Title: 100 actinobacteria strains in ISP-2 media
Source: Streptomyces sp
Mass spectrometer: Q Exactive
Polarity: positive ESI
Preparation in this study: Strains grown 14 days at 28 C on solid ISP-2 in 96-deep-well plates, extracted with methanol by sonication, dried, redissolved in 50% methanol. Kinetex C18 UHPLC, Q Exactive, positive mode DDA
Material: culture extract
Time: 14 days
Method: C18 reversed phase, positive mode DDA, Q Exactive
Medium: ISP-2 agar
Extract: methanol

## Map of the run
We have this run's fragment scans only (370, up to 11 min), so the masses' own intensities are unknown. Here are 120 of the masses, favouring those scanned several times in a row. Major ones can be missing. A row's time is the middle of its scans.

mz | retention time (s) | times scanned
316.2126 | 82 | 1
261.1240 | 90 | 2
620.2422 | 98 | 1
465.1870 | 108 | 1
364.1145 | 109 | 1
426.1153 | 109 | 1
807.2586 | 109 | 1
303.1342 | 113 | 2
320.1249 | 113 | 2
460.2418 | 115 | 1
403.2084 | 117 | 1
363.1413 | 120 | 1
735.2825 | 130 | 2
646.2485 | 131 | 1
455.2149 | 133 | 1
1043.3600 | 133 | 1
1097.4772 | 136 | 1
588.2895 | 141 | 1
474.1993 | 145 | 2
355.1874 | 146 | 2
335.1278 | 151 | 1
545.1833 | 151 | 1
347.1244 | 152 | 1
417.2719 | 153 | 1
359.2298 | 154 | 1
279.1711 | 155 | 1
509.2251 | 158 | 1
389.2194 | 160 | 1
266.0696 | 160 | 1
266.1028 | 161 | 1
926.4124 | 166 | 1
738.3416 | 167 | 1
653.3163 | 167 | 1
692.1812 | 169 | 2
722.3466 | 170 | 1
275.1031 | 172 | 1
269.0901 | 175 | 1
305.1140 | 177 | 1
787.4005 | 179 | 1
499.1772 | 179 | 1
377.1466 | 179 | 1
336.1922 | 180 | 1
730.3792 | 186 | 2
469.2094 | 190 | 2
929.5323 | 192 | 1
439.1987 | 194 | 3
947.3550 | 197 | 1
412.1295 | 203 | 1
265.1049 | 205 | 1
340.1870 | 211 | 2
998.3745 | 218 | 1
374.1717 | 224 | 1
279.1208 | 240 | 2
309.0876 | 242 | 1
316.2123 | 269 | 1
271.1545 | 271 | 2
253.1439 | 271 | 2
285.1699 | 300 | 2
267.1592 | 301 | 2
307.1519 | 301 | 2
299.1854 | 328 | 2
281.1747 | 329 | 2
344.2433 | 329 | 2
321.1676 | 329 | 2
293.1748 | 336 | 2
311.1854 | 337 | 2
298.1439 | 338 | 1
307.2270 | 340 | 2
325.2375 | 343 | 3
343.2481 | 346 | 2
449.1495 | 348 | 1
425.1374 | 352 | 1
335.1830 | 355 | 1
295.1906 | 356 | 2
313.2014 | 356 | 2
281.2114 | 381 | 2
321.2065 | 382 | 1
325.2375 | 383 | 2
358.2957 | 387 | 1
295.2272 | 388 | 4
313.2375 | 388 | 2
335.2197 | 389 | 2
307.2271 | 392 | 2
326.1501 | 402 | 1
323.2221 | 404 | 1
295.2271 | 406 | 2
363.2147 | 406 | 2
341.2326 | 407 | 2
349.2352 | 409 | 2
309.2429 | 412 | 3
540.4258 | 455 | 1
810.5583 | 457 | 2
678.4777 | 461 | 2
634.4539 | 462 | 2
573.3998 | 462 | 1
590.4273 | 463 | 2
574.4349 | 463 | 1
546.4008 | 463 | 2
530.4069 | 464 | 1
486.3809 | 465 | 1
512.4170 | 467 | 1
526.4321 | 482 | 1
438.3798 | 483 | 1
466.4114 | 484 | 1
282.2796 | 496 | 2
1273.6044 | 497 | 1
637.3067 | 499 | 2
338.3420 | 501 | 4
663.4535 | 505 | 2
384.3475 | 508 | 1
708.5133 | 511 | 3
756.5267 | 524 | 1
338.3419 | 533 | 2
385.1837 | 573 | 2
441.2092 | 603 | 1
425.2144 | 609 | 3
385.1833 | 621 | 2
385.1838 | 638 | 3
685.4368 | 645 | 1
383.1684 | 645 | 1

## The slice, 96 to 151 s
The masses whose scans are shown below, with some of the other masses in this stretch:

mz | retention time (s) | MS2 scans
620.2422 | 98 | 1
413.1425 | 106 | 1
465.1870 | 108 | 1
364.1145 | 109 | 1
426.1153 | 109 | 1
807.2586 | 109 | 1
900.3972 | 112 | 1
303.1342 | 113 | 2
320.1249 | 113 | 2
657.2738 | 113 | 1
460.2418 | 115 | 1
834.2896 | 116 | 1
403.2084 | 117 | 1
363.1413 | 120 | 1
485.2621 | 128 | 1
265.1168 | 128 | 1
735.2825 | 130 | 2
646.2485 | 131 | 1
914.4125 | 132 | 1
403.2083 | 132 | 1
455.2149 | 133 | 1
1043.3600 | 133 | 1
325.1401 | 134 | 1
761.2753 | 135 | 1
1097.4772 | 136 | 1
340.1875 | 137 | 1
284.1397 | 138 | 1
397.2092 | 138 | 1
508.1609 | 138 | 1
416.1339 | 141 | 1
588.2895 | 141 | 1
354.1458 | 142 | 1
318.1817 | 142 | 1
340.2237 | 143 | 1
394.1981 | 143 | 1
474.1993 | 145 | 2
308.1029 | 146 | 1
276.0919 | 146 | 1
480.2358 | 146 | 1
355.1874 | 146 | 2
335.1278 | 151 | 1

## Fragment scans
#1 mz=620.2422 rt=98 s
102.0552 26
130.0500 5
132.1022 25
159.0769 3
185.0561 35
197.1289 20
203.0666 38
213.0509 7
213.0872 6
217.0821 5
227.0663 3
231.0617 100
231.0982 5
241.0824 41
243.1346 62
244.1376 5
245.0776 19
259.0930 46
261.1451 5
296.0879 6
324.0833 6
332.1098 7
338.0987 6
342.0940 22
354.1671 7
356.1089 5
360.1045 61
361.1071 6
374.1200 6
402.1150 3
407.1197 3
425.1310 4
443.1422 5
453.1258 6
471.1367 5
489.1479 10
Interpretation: Tentative composition C24H38N5O14+.
Candidates for C24H37N5O14 [M+H]+, with the chance of each:
CCC(C)C(NC(=O)C(CCC(=O)O)NC(=O)C(CCC(=O)O)NC(=O)C(CC(=O)O)NC(=O)C(N)CC(=O)O)C(=O)O (in silico), p=0.11
CCC(C)C(NC(=O)C(CCC(=O)O)NC(=O)C(CC(=O)O)NC(=O)C(N)CC(=O)O)C(=O)NC(CCC(=O)O)C(=O)O (in silico), p=0.03
not listed, p=0.86

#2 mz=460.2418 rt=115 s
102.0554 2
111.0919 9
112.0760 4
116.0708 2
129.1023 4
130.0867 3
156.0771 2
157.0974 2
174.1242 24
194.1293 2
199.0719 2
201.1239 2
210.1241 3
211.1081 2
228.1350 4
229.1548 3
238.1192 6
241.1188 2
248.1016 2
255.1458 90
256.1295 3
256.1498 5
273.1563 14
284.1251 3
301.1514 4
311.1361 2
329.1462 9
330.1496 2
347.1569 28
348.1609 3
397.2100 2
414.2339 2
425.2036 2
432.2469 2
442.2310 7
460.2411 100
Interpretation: By mass alone: 111.0919 C6H11N2+. Candidate ion formulas, none certain: C19H34N5O8+, score 0.15. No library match.

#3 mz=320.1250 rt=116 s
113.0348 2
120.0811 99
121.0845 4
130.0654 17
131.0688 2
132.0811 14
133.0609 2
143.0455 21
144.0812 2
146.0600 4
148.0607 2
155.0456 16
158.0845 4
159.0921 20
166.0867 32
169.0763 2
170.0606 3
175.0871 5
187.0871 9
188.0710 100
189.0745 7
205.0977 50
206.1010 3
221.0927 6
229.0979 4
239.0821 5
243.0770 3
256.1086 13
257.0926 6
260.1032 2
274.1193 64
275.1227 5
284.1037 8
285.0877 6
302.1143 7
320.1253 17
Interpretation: Precursor loses CH2O2 to 274.1193, CH2O2 + H2O to 256.1086. Assigned product ions: 188.0710 C11H10NO2+, 120.0811 C8H10N+. Tentatively aspartyltryptophan, NC(CC(=O)O)C(=O)NC(Cc1c[nH]c2ccccc12)C(=O)O or a related isomer (C15H17N3O5, [M+H]+). Class: Carboxylic acids and derivatives.
Candidates for C15H17N3O5 [M+H]+, with the chance of each:
aspartyltryptophan, NC(CC(=O)O)C(=O)NC(Cc1c[nH]c2ccccc12)C(=O)O, p=0.20
not listed, p=0.80

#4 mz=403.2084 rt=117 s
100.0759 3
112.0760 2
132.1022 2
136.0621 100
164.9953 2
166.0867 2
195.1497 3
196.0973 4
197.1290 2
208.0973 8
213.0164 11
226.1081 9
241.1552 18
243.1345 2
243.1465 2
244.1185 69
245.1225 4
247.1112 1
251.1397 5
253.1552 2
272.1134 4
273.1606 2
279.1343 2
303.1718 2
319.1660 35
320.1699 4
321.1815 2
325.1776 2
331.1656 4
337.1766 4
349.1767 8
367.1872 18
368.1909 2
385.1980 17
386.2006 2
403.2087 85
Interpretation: Precursor loses H2O to 385.1980, 2 H2O to 367.1872, C6H10O5 to 241.1552. Likely formula C18H30N2O8 ([M+H]+, ion C18H31N2O8+). This scan alone may not settle the call.

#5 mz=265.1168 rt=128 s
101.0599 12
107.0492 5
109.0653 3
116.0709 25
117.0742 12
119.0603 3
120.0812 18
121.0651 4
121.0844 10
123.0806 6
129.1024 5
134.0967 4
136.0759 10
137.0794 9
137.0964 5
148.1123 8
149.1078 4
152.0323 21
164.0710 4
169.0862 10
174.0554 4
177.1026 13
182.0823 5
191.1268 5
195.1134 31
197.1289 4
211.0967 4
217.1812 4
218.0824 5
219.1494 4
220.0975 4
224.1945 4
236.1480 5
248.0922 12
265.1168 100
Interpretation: By mass alone: 148.1123 C10H14N+, 136.0759 C8H10NO+, 120.0812 C8H10N+, 116.0709 C5H10NO2+, 101.0599 C5H9O2+. Commonly read as 136.0759 (tyrosine immonium), 120.0812 (phenylalanine immonium), though other structures fit. No formula scored well. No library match.

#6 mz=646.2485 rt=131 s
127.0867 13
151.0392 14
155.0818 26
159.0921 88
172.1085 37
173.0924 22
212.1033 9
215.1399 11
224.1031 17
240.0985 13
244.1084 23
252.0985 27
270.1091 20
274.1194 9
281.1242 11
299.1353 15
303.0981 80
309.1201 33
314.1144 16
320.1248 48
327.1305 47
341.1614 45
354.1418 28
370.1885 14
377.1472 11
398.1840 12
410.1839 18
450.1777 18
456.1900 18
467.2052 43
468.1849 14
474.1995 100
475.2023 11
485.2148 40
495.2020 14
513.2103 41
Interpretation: By mass alone: 159.0921 C10H11N2+, 127.0867 C6H11N2O+. Commonly read as 159.0921 (tryptophan immonium), though other structures fit. No formula scored well. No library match.

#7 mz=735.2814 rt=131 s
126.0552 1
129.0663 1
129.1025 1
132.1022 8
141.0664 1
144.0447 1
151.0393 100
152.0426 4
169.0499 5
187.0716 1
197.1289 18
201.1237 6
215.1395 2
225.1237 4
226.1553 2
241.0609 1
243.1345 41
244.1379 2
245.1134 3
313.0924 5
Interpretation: By mass alone: 132.1022 C6H14NO2+. Candidate ion formulas, none certain: C31H47N2O18+, score 0.36. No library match.

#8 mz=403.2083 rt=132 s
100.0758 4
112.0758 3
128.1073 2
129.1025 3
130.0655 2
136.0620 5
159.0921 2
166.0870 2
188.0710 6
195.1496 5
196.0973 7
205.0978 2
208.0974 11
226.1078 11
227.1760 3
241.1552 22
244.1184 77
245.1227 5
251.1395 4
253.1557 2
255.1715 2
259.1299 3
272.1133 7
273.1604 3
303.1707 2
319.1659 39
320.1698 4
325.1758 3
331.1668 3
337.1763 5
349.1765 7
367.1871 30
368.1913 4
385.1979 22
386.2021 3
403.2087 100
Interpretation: Peaks explained: 319.1659 C17H23N2O4+, 244.1184 C11H18NO5+. Likely formula C18H30N2O8 ([M+H]+, ion C18H31N2O8+). Class: Carboxylic acids and derivatives.

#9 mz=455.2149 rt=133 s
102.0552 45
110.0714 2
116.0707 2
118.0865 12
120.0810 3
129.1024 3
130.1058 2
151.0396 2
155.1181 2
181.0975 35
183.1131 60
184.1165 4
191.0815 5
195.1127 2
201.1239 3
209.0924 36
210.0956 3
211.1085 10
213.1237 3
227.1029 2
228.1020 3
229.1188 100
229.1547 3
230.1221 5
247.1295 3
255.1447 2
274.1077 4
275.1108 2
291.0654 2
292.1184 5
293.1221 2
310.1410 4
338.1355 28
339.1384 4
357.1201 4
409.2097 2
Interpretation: Composition C20H31N4O8+; not identified further.

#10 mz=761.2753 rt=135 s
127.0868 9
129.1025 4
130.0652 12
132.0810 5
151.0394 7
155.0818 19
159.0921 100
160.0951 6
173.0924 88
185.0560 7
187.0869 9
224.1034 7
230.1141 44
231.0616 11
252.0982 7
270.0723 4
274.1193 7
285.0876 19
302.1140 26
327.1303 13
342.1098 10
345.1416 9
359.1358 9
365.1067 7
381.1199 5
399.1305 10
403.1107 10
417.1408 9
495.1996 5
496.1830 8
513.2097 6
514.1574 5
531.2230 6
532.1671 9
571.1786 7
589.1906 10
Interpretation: Likely formula C32H40N8O14 ([M+H]+, ion C32H41N8O14+). Class: Polypeptides.
Candidates for C32H40N8O14 [M+H]+, with the chance of each:
NC(CC(=O)O)C(=O)NC(CC(=O)O)C(=O)NC(Cc1c[nH]c2ccccc12)C(=O)NC(CC(=O)O)C(=O)NCC(=O)N1CCCC1C(=O)NCC(=O)O (in silico), p=0.07
NC(Cc1c[nH]c2ccccc12)C(=O)NC(CC(=O)O)C(=O)NC(CC(=O)O)C(=O)NC(CC(=O)O)C(=O)NCC(=O)N1CCCC1C(=O)NCC(=O)O (in silico), p=0.03
not listed, p=0.90

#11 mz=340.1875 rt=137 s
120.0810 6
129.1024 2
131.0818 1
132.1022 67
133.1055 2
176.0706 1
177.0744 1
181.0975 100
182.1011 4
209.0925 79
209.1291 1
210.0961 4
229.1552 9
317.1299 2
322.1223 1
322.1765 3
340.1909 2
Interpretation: Likely formula C16H25N3O5 ([M+H]+, ion C16H26N3O5+).
Candidates for C16H25N3O5 [M+H]+, with the chance of each:
CCC(C)C(NC(=O)C1CCCN1C(=O)C1CCC(=O)N1)C(=O)O (in silico), p=0.07
CC(C)CC(NC(=O)C1CCCN1C(=O)C1CCC(=O)N1)C(=O)O (in silico), p=0.04
not listed, p=0.89

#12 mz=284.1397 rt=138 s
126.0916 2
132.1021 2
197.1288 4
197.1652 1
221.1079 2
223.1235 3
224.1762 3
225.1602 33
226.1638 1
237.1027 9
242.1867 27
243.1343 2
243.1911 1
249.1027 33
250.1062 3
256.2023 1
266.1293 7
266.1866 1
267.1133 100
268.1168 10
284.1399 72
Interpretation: Assigned product ions: 267.1133 C16H15N2O2+, 249.1027 C16H13N2O+. Composition C16H18N3O2+; not identified further.

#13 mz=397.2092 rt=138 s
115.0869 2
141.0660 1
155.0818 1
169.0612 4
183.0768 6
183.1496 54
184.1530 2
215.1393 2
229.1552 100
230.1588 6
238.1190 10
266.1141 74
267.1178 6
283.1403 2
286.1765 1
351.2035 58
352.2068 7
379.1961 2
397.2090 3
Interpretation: Likely formula C18H28N4O6 ([M+H]+, ion C18H29N4O6+). Class: Polypeptides.
Candidates for C18H28N4O6 [M+H]+, with the chance of each:
CCC(C)C(NC(=O)C1CCCN1C(=O)CNC(=O)C1CCC(=O)N1)C(=O)O (in silico), p=0.18
CC(C)CC(NC(=O)C1CCCN1C(=O)CNC(=O)C1CCC(=O)N1)C(=O)O (in silico), p=0.05
not listed, p=0.77

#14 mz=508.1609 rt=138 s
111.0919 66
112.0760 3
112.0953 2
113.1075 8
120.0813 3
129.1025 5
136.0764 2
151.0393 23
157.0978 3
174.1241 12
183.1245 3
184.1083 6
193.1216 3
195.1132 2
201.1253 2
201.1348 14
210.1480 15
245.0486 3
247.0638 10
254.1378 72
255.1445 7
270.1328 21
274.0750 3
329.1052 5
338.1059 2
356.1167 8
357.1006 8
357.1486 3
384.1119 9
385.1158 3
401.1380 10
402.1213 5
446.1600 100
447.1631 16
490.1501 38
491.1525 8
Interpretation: Precursor loses H2O to 490.1501. By mass alone: 129.1025 C6H13N2O+, 113.1075 C6H13N2+, 111.0919 C6H11N2+. No formula scored well. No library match.

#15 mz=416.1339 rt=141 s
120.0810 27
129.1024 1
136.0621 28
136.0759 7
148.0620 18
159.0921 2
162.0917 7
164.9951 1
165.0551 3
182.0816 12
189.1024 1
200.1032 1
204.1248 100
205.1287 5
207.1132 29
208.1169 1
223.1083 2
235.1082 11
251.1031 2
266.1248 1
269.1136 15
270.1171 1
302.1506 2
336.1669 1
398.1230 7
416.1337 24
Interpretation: Likely formula C15H22N5O7P ([M+H]+, ion C15H23N5O7P+). Class: Purine nucleotides.
Candidates for C15H22N5O7P [M+H]+, with the chance of each:
CC(C)=CCNc1ncnc2c1ncn2C1OC(CO)C(OP(=O)(O)O)C1O (in silico), p=0.13
CC(C)=CCNc1ncnc2c1ncn2C1OC(CO)C(O)C1OP(=O)(O)O (in silico), p=0.03
not listed, p=0.84

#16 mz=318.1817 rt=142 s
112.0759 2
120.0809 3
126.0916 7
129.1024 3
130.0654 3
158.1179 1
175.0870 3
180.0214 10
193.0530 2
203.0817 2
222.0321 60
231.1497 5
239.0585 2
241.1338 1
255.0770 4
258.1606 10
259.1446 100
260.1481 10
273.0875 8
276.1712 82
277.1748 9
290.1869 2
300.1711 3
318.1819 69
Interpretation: Assigned ions: 276.1712 C15H22N3O2+, 259.1446 C15H19N2O2+, 258.1606 C15H20N3O+. Likely formula C17H23N3O3 ([M+H]+, ion C17H24N3O3+). Class: Carboxylic acids and derivatives.
Candidates for C17H23N3O3 [M+H]+, with the chance of each:
CC(=O)NCCCCC1NC(=O)C(Cc2ccccc2)NC1=O (in silico), p=0.17
not listed, p=0.83

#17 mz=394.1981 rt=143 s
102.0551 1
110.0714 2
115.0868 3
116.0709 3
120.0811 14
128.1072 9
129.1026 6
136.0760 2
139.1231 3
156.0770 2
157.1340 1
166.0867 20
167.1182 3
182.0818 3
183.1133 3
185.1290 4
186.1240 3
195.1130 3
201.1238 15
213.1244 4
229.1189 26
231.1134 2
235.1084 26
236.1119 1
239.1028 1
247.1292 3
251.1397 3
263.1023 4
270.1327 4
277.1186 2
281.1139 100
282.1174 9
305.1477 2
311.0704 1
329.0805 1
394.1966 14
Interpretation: Likely formula C19H27N3O6 ([M+H]+, ion C19H28N3O6+).

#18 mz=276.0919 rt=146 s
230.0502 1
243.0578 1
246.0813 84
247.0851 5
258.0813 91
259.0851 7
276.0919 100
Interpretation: Precursor loses H2O to 258.0813, CH2O to 246.0813. Candidate ion formulas, none certain: C13H20Cl2NO+, score 0.11. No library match.

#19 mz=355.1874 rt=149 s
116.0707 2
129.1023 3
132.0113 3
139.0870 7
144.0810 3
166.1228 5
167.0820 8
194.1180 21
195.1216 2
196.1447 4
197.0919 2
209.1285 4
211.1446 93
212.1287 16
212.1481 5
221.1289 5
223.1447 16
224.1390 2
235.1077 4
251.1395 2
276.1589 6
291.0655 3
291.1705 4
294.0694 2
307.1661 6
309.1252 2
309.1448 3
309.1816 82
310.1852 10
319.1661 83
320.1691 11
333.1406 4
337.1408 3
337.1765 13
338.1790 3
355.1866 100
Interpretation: Precursor loses H2O to 337.1765, 2 H2O to 319.1661, CH2O2 to 309.1816, C5H8O4 to 223.1447. Tentatively CC(C)CC1C(=O)N2CCCC2C2(O)OC(C(=O)O)(C(C)C)C(=O)N12 or a related isomer (C17H26N2O6, [M+H]+).
Candidates for C17H26N2O6 [M+H]+, with the chance of each:
CC(C)CC1C(=O)N2CCCC2C2(O)OC(C(=O)O)(C(C)C)C(=O)N12, p=0.27
not listed, p=0.73

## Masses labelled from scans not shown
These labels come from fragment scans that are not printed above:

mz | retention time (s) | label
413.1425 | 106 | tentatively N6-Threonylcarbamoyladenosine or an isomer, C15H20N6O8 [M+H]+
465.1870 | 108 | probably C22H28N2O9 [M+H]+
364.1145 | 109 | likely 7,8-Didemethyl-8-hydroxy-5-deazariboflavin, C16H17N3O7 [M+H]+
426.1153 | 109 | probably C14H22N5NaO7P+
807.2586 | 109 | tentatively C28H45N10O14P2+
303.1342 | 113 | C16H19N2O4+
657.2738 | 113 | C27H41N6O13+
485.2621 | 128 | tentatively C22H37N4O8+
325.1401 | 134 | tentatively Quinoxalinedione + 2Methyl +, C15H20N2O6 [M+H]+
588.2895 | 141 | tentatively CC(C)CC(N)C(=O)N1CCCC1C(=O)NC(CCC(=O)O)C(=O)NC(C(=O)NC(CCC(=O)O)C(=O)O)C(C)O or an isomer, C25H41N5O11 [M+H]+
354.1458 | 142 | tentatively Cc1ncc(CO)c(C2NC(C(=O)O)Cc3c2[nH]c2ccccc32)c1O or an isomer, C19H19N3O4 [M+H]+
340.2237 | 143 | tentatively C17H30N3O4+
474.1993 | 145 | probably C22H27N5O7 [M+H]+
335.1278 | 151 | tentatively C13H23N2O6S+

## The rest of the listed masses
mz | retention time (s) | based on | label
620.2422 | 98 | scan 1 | tentatively C24H38N5O14+
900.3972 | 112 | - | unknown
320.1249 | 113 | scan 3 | tentatively aspartyltryptophan or an isomer, C15H17N3O5 [M+H]+
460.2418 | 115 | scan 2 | unknown
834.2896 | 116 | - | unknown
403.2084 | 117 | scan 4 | probably C18H30N2O8 [M+H]+
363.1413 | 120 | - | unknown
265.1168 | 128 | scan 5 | unknown
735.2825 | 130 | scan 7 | unknown
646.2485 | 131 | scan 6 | unknown
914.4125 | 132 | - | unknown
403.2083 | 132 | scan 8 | probably C18H30N2O8 [M+H]+
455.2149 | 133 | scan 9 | C20H31N4O8+
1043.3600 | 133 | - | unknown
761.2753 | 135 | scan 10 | probably C32H40N8O14 [M+H]+
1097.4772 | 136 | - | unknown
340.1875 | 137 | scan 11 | probably C16H25N3O5 [M+H]+
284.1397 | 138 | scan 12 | C16H18N3O2+
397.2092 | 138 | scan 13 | probably C18H28N4O6 [M+H]+
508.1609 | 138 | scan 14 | unknown
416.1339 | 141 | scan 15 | probably C15H22N5O7P [M+H]+
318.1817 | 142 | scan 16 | probably C17H23N3O3 [M+H]+
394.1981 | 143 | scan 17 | probably C19H27N3O6 [M+H]+
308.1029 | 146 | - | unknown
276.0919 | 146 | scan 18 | unknown
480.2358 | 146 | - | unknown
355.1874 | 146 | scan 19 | tentatively CC(C)CC1C(=O)N2CCCC2C2(O)OC(C(=O)O)(C(C)C)C(=O)N12 or an isomer, C17H26N2O6 [M+H]+